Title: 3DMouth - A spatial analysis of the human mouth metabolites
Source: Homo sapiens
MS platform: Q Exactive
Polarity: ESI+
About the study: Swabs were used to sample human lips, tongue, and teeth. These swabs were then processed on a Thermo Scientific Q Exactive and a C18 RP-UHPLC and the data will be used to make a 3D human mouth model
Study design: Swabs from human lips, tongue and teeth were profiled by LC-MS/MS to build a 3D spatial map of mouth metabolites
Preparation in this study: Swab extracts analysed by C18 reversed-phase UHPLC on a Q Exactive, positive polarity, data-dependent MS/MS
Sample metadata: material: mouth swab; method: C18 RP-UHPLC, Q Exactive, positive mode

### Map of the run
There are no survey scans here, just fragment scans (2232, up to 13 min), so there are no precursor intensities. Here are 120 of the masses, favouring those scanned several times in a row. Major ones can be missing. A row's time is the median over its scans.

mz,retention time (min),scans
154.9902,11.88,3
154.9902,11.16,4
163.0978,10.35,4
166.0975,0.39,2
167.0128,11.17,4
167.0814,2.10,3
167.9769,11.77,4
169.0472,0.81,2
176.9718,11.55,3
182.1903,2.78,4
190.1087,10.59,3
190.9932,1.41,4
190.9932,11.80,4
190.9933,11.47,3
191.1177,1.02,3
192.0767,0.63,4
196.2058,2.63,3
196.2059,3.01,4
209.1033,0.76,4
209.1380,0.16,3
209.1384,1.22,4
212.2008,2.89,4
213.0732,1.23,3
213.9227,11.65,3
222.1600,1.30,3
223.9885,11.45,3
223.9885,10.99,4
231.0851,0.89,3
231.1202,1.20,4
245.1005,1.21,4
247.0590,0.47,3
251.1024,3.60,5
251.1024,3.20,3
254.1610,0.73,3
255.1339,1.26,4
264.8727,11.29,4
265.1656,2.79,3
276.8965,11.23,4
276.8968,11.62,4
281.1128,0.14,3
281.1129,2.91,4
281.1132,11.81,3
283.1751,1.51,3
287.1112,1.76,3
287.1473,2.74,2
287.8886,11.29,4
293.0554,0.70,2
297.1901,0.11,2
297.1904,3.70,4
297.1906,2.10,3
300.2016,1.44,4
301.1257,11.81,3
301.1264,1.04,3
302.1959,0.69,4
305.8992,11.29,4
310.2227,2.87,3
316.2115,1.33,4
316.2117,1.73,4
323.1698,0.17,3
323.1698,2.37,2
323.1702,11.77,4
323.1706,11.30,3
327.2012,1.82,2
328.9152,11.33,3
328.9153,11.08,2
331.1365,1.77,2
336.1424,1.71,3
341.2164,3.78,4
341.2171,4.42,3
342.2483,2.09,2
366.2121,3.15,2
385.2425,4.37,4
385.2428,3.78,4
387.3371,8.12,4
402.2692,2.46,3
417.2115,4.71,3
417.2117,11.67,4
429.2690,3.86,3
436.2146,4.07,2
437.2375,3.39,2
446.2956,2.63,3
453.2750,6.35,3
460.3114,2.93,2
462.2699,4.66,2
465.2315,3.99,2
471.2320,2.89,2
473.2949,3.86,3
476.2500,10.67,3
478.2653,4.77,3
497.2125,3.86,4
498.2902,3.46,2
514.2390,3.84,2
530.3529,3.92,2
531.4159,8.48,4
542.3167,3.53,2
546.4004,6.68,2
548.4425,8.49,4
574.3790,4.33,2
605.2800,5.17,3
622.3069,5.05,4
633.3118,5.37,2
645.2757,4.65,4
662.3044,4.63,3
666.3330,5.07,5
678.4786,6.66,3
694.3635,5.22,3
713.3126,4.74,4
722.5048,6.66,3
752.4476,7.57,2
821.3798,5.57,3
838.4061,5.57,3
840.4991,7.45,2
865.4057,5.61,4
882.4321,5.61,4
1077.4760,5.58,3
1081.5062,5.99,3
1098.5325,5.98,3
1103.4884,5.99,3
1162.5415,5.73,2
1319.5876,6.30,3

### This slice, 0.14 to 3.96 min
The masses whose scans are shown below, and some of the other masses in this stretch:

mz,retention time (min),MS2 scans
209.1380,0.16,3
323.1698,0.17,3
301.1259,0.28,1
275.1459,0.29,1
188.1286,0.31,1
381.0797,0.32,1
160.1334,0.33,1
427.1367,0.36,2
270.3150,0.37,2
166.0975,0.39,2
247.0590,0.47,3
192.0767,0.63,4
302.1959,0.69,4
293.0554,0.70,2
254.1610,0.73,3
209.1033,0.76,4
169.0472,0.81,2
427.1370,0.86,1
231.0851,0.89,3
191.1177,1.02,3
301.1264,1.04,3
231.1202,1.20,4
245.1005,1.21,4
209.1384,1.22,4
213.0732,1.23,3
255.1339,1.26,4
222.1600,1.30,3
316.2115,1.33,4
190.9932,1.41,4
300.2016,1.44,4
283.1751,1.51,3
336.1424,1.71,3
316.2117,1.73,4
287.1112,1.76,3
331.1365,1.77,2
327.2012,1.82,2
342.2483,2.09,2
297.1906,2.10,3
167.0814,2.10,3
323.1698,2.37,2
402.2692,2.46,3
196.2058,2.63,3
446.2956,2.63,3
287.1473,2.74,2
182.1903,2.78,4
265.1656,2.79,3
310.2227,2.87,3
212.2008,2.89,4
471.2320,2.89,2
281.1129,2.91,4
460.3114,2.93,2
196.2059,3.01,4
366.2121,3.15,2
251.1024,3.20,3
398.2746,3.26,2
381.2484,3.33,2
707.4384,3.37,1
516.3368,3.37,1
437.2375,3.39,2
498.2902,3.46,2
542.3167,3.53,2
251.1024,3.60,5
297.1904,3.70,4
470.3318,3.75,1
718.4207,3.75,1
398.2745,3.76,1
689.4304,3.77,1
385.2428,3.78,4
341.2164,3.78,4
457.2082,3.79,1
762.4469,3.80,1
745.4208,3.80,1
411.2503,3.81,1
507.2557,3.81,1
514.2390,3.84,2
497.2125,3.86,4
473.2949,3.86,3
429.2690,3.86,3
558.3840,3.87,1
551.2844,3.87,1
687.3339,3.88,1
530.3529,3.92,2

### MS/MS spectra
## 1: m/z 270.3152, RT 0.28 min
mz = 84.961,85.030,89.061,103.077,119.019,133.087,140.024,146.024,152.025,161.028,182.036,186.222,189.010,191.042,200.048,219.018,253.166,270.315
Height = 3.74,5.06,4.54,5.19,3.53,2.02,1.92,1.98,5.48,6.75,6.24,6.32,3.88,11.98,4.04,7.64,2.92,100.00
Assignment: Tentative composition C18H40N+.

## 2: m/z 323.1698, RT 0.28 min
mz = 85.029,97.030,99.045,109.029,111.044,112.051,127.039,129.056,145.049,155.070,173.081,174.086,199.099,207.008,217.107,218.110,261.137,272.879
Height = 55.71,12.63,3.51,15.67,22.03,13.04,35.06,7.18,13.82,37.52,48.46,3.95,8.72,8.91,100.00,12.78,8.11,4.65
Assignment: [M+H]+ of C14H26O8; best candidate, uncertain: bis[2-(2-hydroxyethoxy)ethyl] hexanedioate, O=C(CCCCC(=O)OCCOCCO)OCCOCCO. Estimated probability 0.53. Likely class: Fatty Acyls.
Peak assignments:
217.107 C10H17O5+
145.049 C6H9O4+
129.056 C6H9O3+
127.039 C6H7O3+
111.044 C6H7O2+
109.029 C6H5O2+
97.030 C5H5O2+
85.029 C4H5O2+
Possible structures for C14H26O8 [M+H]+ (probability):
bis[2-(2-hydroxyethoxy)ethyl] hexanedioate, O=C(CCCCC(=O)OCCOCCO)OCCOCCO, p=0.53
none of these, p=0.47

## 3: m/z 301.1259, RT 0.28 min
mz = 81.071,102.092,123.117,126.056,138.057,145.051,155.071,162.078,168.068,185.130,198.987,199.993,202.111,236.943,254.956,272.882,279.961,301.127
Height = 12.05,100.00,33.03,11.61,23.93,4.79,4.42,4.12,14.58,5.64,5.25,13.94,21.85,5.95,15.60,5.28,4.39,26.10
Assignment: Tentative composition C12H22NaO7+. A better scan would help confirm this. Some main peaks are unassigned, so the spectrum may be mixed.

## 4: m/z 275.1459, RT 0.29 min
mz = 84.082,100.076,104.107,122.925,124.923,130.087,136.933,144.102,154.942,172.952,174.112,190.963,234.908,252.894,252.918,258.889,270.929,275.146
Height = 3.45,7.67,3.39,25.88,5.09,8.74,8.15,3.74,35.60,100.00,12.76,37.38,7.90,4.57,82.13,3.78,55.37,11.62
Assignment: The ion is C11H24NaO6+. Another ion of the same compound would help confirm this. Some main peaks are unassigned, so the spectrum may be mixed.

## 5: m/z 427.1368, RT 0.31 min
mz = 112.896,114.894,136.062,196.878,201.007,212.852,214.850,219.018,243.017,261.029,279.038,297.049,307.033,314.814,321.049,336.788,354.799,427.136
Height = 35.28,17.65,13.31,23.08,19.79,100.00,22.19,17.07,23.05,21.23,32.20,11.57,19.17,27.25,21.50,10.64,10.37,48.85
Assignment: The ion is C18H28KO9+. Another ion of the same compound would help confirm this. Some main peaks are unassigned, so the spectrum may be mixed.

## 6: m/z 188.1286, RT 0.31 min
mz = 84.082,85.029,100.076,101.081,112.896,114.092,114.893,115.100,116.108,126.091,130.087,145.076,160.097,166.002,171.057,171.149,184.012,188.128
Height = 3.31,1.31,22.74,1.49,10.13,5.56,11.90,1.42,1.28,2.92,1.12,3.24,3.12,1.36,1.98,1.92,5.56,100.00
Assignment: Tentative composition C9H18NO3+. Estimated probability 0.76.
Peak assignments:
188.128 C9H18NO3+ precursor
160.097 C7H14NO3+ (loss of C2H4)
130.087 C6H12NO2+ (loss of C3H6O)
126.091 C7H12NO+ (loss of C2H6O2)
116.108 C6H14NO+ (loss of C3H4O2)
114.092 C6H12NO+ (loss of C3H6O2)
100.076 C5H10NO+ (loss of C4H8O2)
85.029 C4H5O2+
84.082 C5H10N+

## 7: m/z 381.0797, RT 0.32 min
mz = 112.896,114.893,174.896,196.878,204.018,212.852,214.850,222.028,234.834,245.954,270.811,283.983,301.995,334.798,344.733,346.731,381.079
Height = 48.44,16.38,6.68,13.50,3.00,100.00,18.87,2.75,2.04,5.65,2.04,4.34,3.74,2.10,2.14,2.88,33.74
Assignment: Reads as inorganic or metal-containing ion. Estimated probability 0.80.

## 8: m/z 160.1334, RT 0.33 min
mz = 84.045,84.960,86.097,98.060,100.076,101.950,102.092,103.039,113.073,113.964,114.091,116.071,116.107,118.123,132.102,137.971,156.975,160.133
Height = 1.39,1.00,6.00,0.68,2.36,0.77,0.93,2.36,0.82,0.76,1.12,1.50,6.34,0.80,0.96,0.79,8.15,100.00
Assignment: The ion is C8H18NO2+. Estimated probability 0.99.
Peak assignments:
160.133 C8H18NO2+ precursor
132.102 C6H14NO2+ (loss of C2H4)
118.123 C6H16NO+ (loss of C2H2O)
116.107 C6H14NO+ (loss of C2H4O)
116.071 C5H10NO2+ (loss of C3H8)
114.091 C6H12NO+ (loss of C2H6O)
102.092 C5H12NO+ (loss of C3H6O)
100.076 C5H10NO+ (loss of C3H8O)
98.060 C5H8NO+
86.097 C5H12N+ (loss of C3H6O2)
84.045 C4H6NO+

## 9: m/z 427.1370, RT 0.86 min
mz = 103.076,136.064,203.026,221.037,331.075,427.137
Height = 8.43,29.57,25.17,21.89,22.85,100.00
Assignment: Tentative composition C18H28KO9+. Another ion of the same compound would help confirm this. Estimated probability 0.81.
Peak assignments:
427.137 C18H28KO9+ precursor
221.037 C13H10KO+
203.026 C13H8K+
103.076 C5H11O2+

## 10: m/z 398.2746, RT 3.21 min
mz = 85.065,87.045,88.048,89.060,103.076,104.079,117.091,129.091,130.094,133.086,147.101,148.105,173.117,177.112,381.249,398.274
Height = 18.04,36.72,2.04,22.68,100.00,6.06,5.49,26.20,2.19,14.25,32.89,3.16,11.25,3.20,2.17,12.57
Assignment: [M+NH4]+ of C18H36O8; best candidate, uncertain: C=CCOCCOCCOCCOCCOCCOCCOCCOC. Estimated probability 0.69.
Peak assignments:
398.274 C18H40NO8+ precursor
173.117 C9H17O3+
147.101 C7H15O3+
129.091 C7H13O2+
117.091 C6H13O2+
103.076 C5H11O2+
89.060 C4H9O2+
87.045 C4H7O2+
85.065 C5H9O+
Possible structures for C18H36O8 [M+NH4]+ (probability):
C=CCOCCOCCOCCOCCOCCOCCOCCOC, p=0.69
none of these, p=0.31

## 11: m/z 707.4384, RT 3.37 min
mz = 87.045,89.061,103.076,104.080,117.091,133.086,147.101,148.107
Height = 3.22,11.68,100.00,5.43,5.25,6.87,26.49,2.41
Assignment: Tentative composition C32H67O16+. Estimated probability 0.64.
Peak assignments:
147.101 C7H15O3+
117.091 C6H13O2+
103.076 C5H11O2+
89.061 C4H9O2+
Possible structures for C32H66O16 [M+H]+ (probability):
COCCOCCOCCOCCOCCOCCOCCOCCOCCOCCOCCOCCOCCOCCOCCOC, p=0.46
none of these, p=0.54

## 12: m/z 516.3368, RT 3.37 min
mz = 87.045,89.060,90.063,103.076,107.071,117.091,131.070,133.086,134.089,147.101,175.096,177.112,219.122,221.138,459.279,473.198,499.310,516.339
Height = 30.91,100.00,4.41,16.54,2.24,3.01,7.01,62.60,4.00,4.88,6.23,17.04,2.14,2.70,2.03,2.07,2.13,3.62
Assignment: Tentative composition C23H50NO11+. Estimated probability 0.67.
Peak assignments:
516.339 C23H50NO11+ precursor
177.112 C8H17O4+
175.096 C8H15O4+
147.101 C7H15O3+
131.070 C6H11O3+
103.076 C5H11O2+
89.060 C4H9O2+
87.045 C4H7O2+
Possible structures for C23H46O11 [M+NH4]+ (probability):
C=CCOCCOCCOCCOCCOCCOCCOCCOCCOCCOCCO, p=0.15
C=C(C)OCCOCCOCCOCCOCCOCCOCCOCCOCCOCCO (in silico), p=0.07
none of these, p=0.78

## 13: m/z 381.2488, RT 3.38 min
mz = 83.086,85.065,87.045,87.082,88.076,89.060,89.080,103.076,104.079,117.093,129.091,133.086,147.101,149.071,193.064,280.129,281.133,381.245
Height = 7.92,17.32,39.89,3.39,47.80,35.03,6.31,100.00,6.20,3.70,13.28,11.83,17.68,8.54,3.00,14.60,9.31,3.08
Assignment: Comes out with scan 10, and the two masses fit one molecule, C18H36O8, as [M+NH4]+ there and [M+H]+ here. That would make the ion C18H37O8+.
Peak assignments:
381.245 C18H37O8+ precursor
147.101 C7H15O3+
129.091 C7H13O2+
103.076 C5H11O2+
89.060 C4H9O2+
87.045 C4H7O2+
85.065 C5H9O+
83.086 C6H11+

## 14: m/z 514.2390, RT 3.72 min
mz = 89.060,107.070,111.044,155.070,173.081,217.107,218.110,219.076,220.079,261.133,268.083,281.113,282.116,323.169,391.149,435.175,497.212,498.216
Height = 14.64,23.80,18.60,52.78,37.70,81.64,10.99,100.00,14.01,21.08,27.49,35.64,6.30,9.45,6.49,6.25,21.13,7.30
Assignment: Tentative composition C23H36N3O10+. Estimated probability 0.53.
Peak assignments:
497.212 C23H33N2O10+ (loss of NH3)
435.175 C21H27N2O8+
323.169 C14H27O8+
281.113 C13H17N2O5+
268.083 C12H14NO6+
261.133 C12H21O6+
219.076 C11H11N2O3+
217.107 C10H17O5+
111.044 C6H7O2+
107.070 C4H11O3+
89.060 C4H9O2+

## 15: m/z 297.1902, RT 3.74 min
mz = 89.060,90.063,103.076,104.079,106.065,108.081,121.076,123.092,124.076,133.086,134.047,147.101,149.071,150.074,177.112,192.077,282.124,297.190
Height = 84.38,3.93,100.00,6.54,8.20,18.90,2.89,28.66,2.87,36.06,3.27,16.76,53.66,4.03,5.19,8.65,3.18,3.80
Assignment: [M+H]+ of C13H28O7; best candidate, uncertain: hexaethylene glycol monomethyl ether, COCCOCCOCCOCCOCCOCCO. A better scan would help confirm this. Estimated probability 0.60.
Peak assignments:
297.190 C13H29O7+ precursor
177.112 C8H17O4+
147.101 C7H15O3+
103.076 C5H11O2+
89.060 C4H9O2+
Possible structures for C13H28O7 [M+H]+ (probability):
hexaethylene glycol monomethyl ether, COCCOCCOCCOCCOCCOCCO, p=0.60
none of these, p=0.40

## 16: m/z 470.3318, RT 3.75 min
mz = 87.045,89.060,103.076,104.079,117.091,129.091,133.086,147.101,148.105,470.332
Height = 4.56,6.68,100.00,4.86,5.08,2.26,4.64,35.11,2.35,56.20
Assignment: Tentative composition C22H48NO9+. Another ion of the same compound would help confirm this. Estimated probability 0.73.
Peak assignments:
470.332 C22H48NO9+ precursor
147.101 C7H15O3+
117.091 C6H13O2+
103.076 C5H11O2+
89.060 C4H9O2+
87.045 C4H7O2+

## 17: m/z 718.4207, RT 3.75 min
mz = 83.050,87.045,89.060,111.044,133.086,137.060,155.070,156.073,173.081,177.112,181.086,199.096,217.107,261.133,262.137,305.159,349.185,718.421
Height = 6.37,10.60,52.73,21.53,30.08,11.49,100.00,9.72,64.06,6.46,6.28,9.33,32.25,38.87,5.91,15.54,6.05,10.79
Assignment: Ion C32H64NO16+, likely [M+NH4]+ of C32H60O16; structure open. Estimated probability 0.85.
Peak assignments:
718.421 C32H64NO16+ precursor
349.185 C16H29O8+
305.159 C14H25O7+
261.133 C12H21O6+
217.107 C10H17O5+
199.096 C10H15O4+
181.086 C10H13O3+
177.112 C8H17O4+
137.060 C8H9O2+
111.044 C6H7O2+
89.060 C4H9O2+
87.045 C4H7O2+
83.050 C5H7O+

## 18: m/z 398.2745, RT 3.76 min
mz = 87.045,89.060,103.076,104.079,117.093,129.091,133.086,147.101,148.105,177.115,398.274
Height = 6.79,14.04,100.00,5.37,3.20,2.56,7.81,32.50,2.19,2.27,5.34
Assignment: [M+NH4]+ of C18H36O8; best candidate, uncertain: C=CCOCCOCCOCCOCCOCCOCCOCCOC. Estimated probability 0.68.
Peak assignments:
398.274 C18H40NO8+ precursor
147.101 C7H15O3+
103.076 C5H11O2+
89.060 C4H9O2+
87.045 C4H7O2+
Possible structures for C18H36O8 [M+NH4]+ (probability):
C=CCOCCOCCOCCOCCOCCOCCOCCOC, p=0.68
none of these, p=0.32

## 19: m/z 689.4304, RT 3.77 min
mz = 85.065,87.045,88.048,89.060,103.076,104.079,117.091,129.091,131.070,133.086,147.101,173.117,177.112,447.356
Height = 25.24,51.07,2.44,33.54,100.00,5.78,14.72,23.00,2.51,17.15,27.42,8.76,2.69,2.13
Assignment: Tentative composition C32H65O15+. Estimated probability 0.86.
Peak assignments:
173.117 C9H17O3+
147.101 C7H15O3+
129.091 C7H13O2+
117.091 C6H13O2+
103.076 C5H11O2+
89.060 C4H9O2+
87.045 C4H7O2+
85.065 C5H9O+

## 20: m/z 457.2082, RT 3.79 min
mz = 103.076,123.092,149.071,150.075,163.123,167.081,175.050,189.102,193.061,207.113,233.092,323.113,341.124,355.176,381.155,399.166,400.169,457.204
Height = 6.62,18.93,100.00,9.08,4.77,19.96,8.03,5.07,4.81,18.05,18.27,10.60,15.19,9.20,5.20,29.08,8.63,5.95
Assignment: Tentative composition C20H34NaO10+. Another ion of the same compound would help confirm this. Some main peaks are unassigned, so the spectrum may be mixed.

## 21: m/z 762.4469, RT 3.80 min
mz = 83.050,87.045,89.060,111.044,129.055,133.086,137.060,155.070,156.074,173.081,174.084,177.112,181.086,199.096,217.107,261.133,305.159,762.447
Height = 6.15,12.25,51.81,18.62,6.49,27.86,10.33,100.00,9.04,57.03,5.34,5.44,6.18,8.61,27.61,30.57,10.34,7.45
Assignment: Tentative composition C34H68NO17+. Another ion of the same compound would help confirm this. Estimated probability 0.62.
Peak assignments:
762.447 C34H68NO17+ precursor
305.159 C14H25O7+
261.133 C12H21O6+
217.107 C10H17O5+
199.096 C10H15O4+
181.086 C10H13O3+
177.112 C8H17O4+
137.060 C8H9O2+
129.055 C6H9O3+
111.044 C6H7O2+
89.060 C4H9O2+
87.045 C4H7O2+
83.050 C5H7O+

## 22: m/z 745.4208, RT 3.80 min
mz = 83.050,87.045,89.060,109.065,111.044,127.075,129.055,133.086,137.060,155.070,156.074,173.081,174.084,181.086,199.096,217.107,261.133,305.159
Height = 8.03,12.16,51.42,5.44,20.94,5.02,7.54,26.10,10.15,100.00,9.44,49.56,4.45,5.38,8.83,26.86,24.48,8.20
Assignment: Tentative composition C34H65O17+. Estimated probability 0.70.
Peak assignments:
305.159 C14H25O7+
261.133 C12H21O6+
217.107 C10H17O5+
199.096 C10H15O4+
181.086 C10H13O3+
137.060 C8H9O2+
129.055 C6H9O3+
127.075 C7H11O2+
111.044 C6H7O2+
109.065 C7H9O+
89.060 C4H9O2+
87.045 C4H7O2+
83.050 C5H7O+

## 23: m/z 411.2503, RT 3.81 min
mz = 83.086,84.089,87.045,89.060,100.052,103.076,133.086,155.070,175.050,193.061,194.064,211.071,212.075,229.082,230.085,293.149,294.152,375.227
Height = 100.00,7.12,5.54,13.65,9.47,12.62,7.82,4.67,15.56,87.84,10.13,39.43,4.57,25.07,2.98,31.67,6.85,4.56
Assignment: Small ions: 89.060 C4H9O2+, 87.045 C4H7O2+, 83.086 C6H11+. Candidate ion formulas, none certain: C21H35N2O6+, score 0.33.

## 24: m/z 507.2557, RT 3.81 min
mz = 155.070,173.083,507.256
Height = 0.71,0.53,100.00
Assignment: [M+K]+ of C22H44O10; best candidate, uncertain: C=CCOCCOCCOCCOCCOCCOCCOCCOCCOCCOC. Another ion of the same compound would help confirm this. Estimated probability 0.54.

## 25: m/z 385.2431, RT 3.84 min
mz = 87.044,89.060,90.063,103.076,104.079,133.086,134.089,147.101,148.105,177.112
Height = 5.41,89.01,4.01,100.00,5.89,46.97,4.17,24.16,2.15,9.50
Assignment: [M+H]+ of C17H36O9; best candidate, uncertain: COCCOCCOCCOCCOCCOCCOCCOCCO. Estimated probability 0.53.
Peak assignments:
177.112 C8H17O4+
147.101 C7H15O3+
103.076 C5H11O2+
89.060 C4H9O2+
87.044 C4H7O2+
Possible structures for C17H36O9 [M+H]+ (probability):
COCCOCCOCCOCCOCCOCCOCCOCCO, p=0.53
none of these, p=0.47

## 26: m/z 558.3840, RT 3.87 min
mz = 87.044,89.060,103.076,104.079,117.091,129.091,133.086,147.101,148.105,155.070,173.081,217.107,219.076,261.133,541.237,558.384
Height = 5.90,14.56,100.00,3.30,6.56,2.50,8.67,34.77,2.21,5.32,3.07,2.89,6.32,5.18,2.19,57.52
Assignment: Ion C26H56NO11+, likely [M+NH4]+ of C26H52O11; structure open. Estimated probability 0.86.
Peak assignments:
558.384 C26H56NO11+ precursor
261.133 C12H21O6+
147.101 C7H15O3+
117.091 C6H13O2+
103.076 C5H11O2+
89.060 C4H9O2+
87.044 C4H7O2+
Possible structures (probability):
COCCOCCOCCOCCOCCOCCOCCOCCOCCCCC(=O)OC(C)(C)C as [M+NH4]+ (in silico), p=0.08
CCCNCCOCCOCCOCCOCCOCCOCCOCCOCCOCCOCCOC as [M+H]+, p=0.07
COCCOCCOCCOCCOCCOCCOCCOCCOC(C)C(=O)OC(C)CC(C)C as [M+NH4]+, p=0.03
none of these, p=0.82

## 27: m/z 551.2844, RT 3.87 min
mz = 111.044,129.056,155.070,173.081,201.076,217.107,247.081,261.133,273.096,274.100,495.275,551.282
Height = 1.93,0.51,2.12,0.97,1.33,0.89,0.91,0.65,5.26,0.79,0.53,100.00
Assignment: Ion C24H48KO11+, likely [M+K]+ of C24H48O11; structure open. Another ion of the same compound would help confirm this. Estimated probability 0.84.
Peak assignments:
551.282 C24H48KO11+ precursor
273.096 C12H17O7+
261.133 C12H21O6+
247.081 C10H15O7+
217.107 C10H17O5+
201.076 C9H13O5+
129.056 C6H9O3+
111.044 C6H7O2+

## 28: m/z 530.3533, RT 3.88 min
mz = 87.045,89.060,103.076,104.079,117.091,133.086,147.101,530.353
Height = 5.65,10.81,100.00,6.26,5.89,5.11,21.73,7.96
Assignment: Comes out with scan 27, and the two masses fit one molecule, C24H48O11, as [M+K]+ there and [M+NH4]+ here. [M+NH4]+ of C24H48O11; best candidate, uncertain: C=CCOCCOCCOCCOCCOCCOCCOCCOCCOCCOCCOC. Estimated probability 0.55. Likely class: Organooxygen compounds.
Peak assignments:
530.353 C24H52NO11+ precursor
147.101 C7H15O3+
117.091 C6H13O2+
103.076 C5H11O2+
89.060 C4H9O2+
87.045 C4H7O2+
Possible structures for C24H48O11 [M+NH4]+ (probability):
C=CCOCCOCCOCCOCCOCCOCCOCCOCCOCCOCCOC, p=0.55
C=COCCCOCCOCCOCCOCCOCCOCCOCCOCCOCCOC, p=0.03
none of these, p=0.42

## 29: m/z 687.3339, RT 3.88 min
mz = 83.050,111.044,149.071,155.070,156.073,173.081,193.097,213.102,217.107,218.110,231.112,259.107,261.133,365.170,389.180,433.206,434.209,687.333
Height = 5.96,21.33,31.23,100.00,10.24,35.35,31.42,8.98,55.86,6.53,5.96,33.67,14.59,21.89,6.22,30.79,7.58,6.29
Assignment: Tentative composition C32H51N2O14+. Estimated probability 0.85.
Peak assignments:
687.333 C32H51N2O14+ precursor
365.170 C18H25N2O6+
261.133 C12H21O6+
259.107 C14H15N2O3+
231.112 C13H15N2O2+
217.107 C10H17O5+
213.102 C13H13N2O+
193.097 C10H13N2O2+
149.071 C8H9N2O+
111.044 C6H7O2+
83.050 C5H7O+

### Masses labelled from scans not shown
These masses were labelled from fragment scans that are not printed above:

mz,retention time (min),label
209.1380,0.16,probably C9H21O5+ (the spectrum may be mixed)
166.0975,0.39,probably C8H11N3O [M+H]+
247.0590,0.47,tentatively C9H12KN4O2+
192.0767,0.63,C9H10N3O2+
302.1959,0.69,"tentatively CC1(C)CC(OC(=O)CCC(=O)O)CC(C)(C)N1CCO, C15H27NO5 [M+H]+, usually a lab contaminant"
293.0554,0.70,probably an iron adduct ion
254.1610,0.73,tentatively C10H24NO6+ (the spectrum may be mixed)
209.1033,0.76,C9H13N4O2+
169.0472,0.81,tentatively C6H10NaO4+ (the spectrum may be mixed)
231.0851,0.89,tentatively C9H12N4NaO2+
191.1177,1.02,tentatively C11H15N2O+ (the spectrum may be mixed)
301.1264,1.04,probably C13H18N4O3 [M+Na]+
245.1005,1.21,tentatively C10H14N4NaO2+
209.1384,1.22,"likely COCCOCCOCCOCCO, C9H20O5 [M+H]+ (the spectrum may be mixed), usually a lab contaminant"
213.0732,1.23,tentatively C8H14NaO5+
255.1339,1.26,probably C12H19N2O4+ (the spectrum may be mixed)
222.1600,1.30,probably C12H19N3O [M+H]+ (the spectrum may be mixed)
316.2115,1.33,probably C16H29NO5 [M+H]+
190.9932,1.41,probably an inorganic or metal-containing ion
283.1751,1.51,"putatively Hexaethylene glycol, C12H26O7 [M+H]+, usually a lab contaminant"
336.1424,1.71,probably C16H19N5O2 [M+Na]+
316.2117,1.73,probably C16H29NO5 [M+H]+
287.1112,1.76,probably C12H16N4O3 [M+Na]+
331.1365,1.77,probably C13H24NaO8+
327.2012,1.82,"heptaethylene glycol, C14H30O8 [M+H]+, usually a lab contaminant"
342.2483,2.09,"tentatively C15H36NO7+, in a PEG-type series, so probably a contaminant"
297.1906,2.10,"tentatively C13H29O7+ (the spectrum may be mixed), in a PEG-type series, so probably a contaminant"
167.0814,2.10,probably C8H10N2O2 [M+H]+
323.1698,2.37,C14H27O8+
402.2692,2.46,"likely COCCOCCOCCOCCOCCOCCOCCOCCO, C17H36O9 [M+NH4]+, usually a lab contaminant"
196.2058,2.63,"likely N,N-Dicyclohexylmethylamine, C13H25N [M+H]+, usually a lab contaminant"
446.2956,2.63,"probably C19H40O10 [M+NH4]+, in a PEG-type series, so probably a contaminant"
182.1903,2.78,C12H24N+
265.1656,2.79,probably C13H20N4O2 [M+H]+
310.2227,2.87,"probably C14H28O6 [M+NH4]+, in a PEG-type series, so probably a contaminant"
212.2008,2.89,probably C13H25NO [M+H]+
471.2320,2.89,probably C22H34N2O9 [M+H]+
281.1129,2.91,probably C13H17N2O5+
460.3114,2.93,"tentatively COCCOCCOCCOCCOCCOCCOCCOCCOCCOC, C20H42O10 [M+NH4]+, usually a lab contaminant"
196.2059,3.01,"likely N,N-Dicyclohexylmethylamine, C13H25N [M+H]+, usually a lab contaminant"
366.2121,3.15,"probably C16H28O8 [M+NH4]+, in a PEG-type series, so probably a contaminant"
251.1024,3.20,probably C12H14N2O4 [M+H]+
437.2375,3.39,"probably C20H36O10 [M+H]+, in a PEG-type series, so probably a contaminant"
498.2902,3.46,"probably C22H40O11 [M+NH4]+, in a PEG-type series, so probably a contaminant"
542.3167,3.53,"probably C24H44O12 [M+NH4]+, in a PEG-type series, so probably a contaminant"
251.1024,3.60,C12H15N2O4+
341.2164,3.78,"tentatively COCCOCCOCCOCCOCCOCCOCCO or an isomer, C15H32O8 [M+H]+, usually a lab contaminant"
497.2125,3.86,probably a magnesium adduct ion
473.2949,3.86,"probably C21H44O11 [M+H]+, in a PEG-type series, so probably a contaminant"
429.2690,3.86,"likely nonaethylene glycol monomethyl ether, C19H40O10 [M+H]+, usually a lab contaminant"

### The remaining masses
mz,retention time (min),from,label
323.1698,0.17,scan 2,"tentatively bis[2-(2-hydroxyethoxy)ethyl] hexanedioate, C14H26O8 [M+H]+, usually a lab contaminant"
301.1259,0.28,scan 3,tentatively C12H22NaO7+ (the spectrum may be mixed)
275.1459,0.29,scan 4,probably C11H24NaO6+ (the spectrum may be mixed)
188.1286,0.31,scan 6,tentatively C9H18NO3+
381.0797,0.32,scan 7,probably an inorganic or metal-containing ion
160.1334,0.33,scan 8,C8H18NO2+
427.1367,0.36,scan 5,probably C18H28KO9+ (the spectrum may be mixed)
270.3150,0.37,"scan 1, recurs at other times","tentatively C18H40N+ (perhaps background, or a peak's tail)"
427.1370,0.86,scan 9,tentatively C18H28KO9+
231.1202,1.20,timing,"probably [M+Na]+ of the molecule that gives 209.1384 (likely COCCOCCOCCOCCO), usually a lab contaminant"
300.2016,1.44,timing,"probably [M+NH4]+ of the molecule that gives 283.1751 (putatively Hexaethylene glycol), usually a lab contaminant"
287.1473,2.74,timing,probably [M+Na]+ of the molecule that gives 265.1656 (C13H20N4O2)
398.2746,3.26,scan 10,"tentatively C=CCOCCOCCOCCOCCOCCOCCOCCOC, C18H36O8 [M+NH4]+, usually a lab contaminant"
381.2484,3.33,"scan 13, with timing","probably [M+H]+ of the molecule that gives 398.2746 (tentatively C=CCOCCOCCOCCOCCOCCOCCOCCOC), usually a lab contaminant"
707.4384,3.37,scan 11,tentatively C32H67O16+
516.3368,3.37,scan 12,"tentatively C23H50NO11+, in a PEG-type series, so probably a contaminant"
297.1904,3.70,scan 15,"tentatively hexaethylene glycol monomethyl ether, C13H28O7 [M+H]+, usually a lab contaminant"
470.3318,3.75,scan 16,"tentatively C22H48NO9+, in a PEG-type series, so probably a contaminant"
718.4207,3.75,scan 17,"probably C32H60O16 [M+NH4]+, in a PEG-type series, so probably a contaminant"
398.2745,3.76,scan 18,"tentatively C=CCOCCOCCOCCOCCOCCOCCOCCOC, C18H36O8 [M+NH4]+, usually a lab contaminant"
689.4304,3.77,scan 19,"tentatively C32H65O15+, in a PEG-type series, so probably a contaminant"
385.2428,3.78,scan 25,"tentatively COCCOCCOCCOCCOCCOCCOCCOCCO, C17H36O9 [M+H]+, usually a lab contaminant"
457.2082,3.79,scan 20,tentatively C20H34NaO10+ (the spectrum may be mixed)
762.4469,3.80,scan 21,"tentatively C34H68NO17+, in a PEG-type series, so probably a contaminant"
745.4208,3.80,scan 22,tentatively C34H65O17+
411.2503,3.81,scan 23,unknown
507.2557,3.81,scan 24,"tentatively C=CCOCCOCCOCCOCCOCCOCCOCCOCCOCCOC, C22H44O10 [M+K]+, usually a lab contaminant"
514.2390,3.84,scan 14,tentatively C23H36N3O10+
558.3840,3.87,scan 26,"probably C26H52O11 [M+NH4]+, in a PEG-type series, so probably a contaminant"
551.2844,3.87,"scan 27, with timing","probably [M+K]+ of the molecule that gives 530.3529 (tentatively C=CCOCCOCCOCCOCCOCCOCCOCCOCCOCCOCCOC), usually a lab contaminant"
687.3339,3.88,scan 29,tentatively C32H51N2O14+
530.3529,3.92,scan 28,"tentatively C=CCOCCOCCOCCOCCOCCOCCOCCOCCOCCOCCOC, C24H48O11 [M+NH4]+, usually a lab contaminant"

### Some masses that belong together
- At 1.22 min, 2 masses probably come from one molecule, likely COCCOCCOCCOCCO (C9H20O5), usually a lab contaminant: 209.1384 [M+H]+ and 231.1202 [M+Na]+.
- At 1.51 min, 2 masses probably come from one molecule, putatively Hexaethylene glycol (C12H26O7), usually a lab contaminant: 283.1751 [M+H]+ and 300.2016 [M+NH4]+.
- At 2.79 min, 2 masses probably come from one molecule, C13H20N4O2: 265.1656 [M+H]+ and 287.1473 [M+Na]+.
- At 3.26 min, 2 masses probably come from one molecule, tentatively C=CCOCCOCCOCCOCCOCCOCCOCCOC (C18H36O8), usually a lab contaminant: 398.2746 [M+NH4]+ and 381.2484 [M+H]+.
- At 3.92 min, 2 masses probably come from one molecule, tentatively C=CCOCCOCCOCCOCCOCCOCCOCCOCCOCCOCCOC (C24H48O11), usually a lab contaminant: 530.3529 [M+NH4]+ and 551.2844 [M+K]+.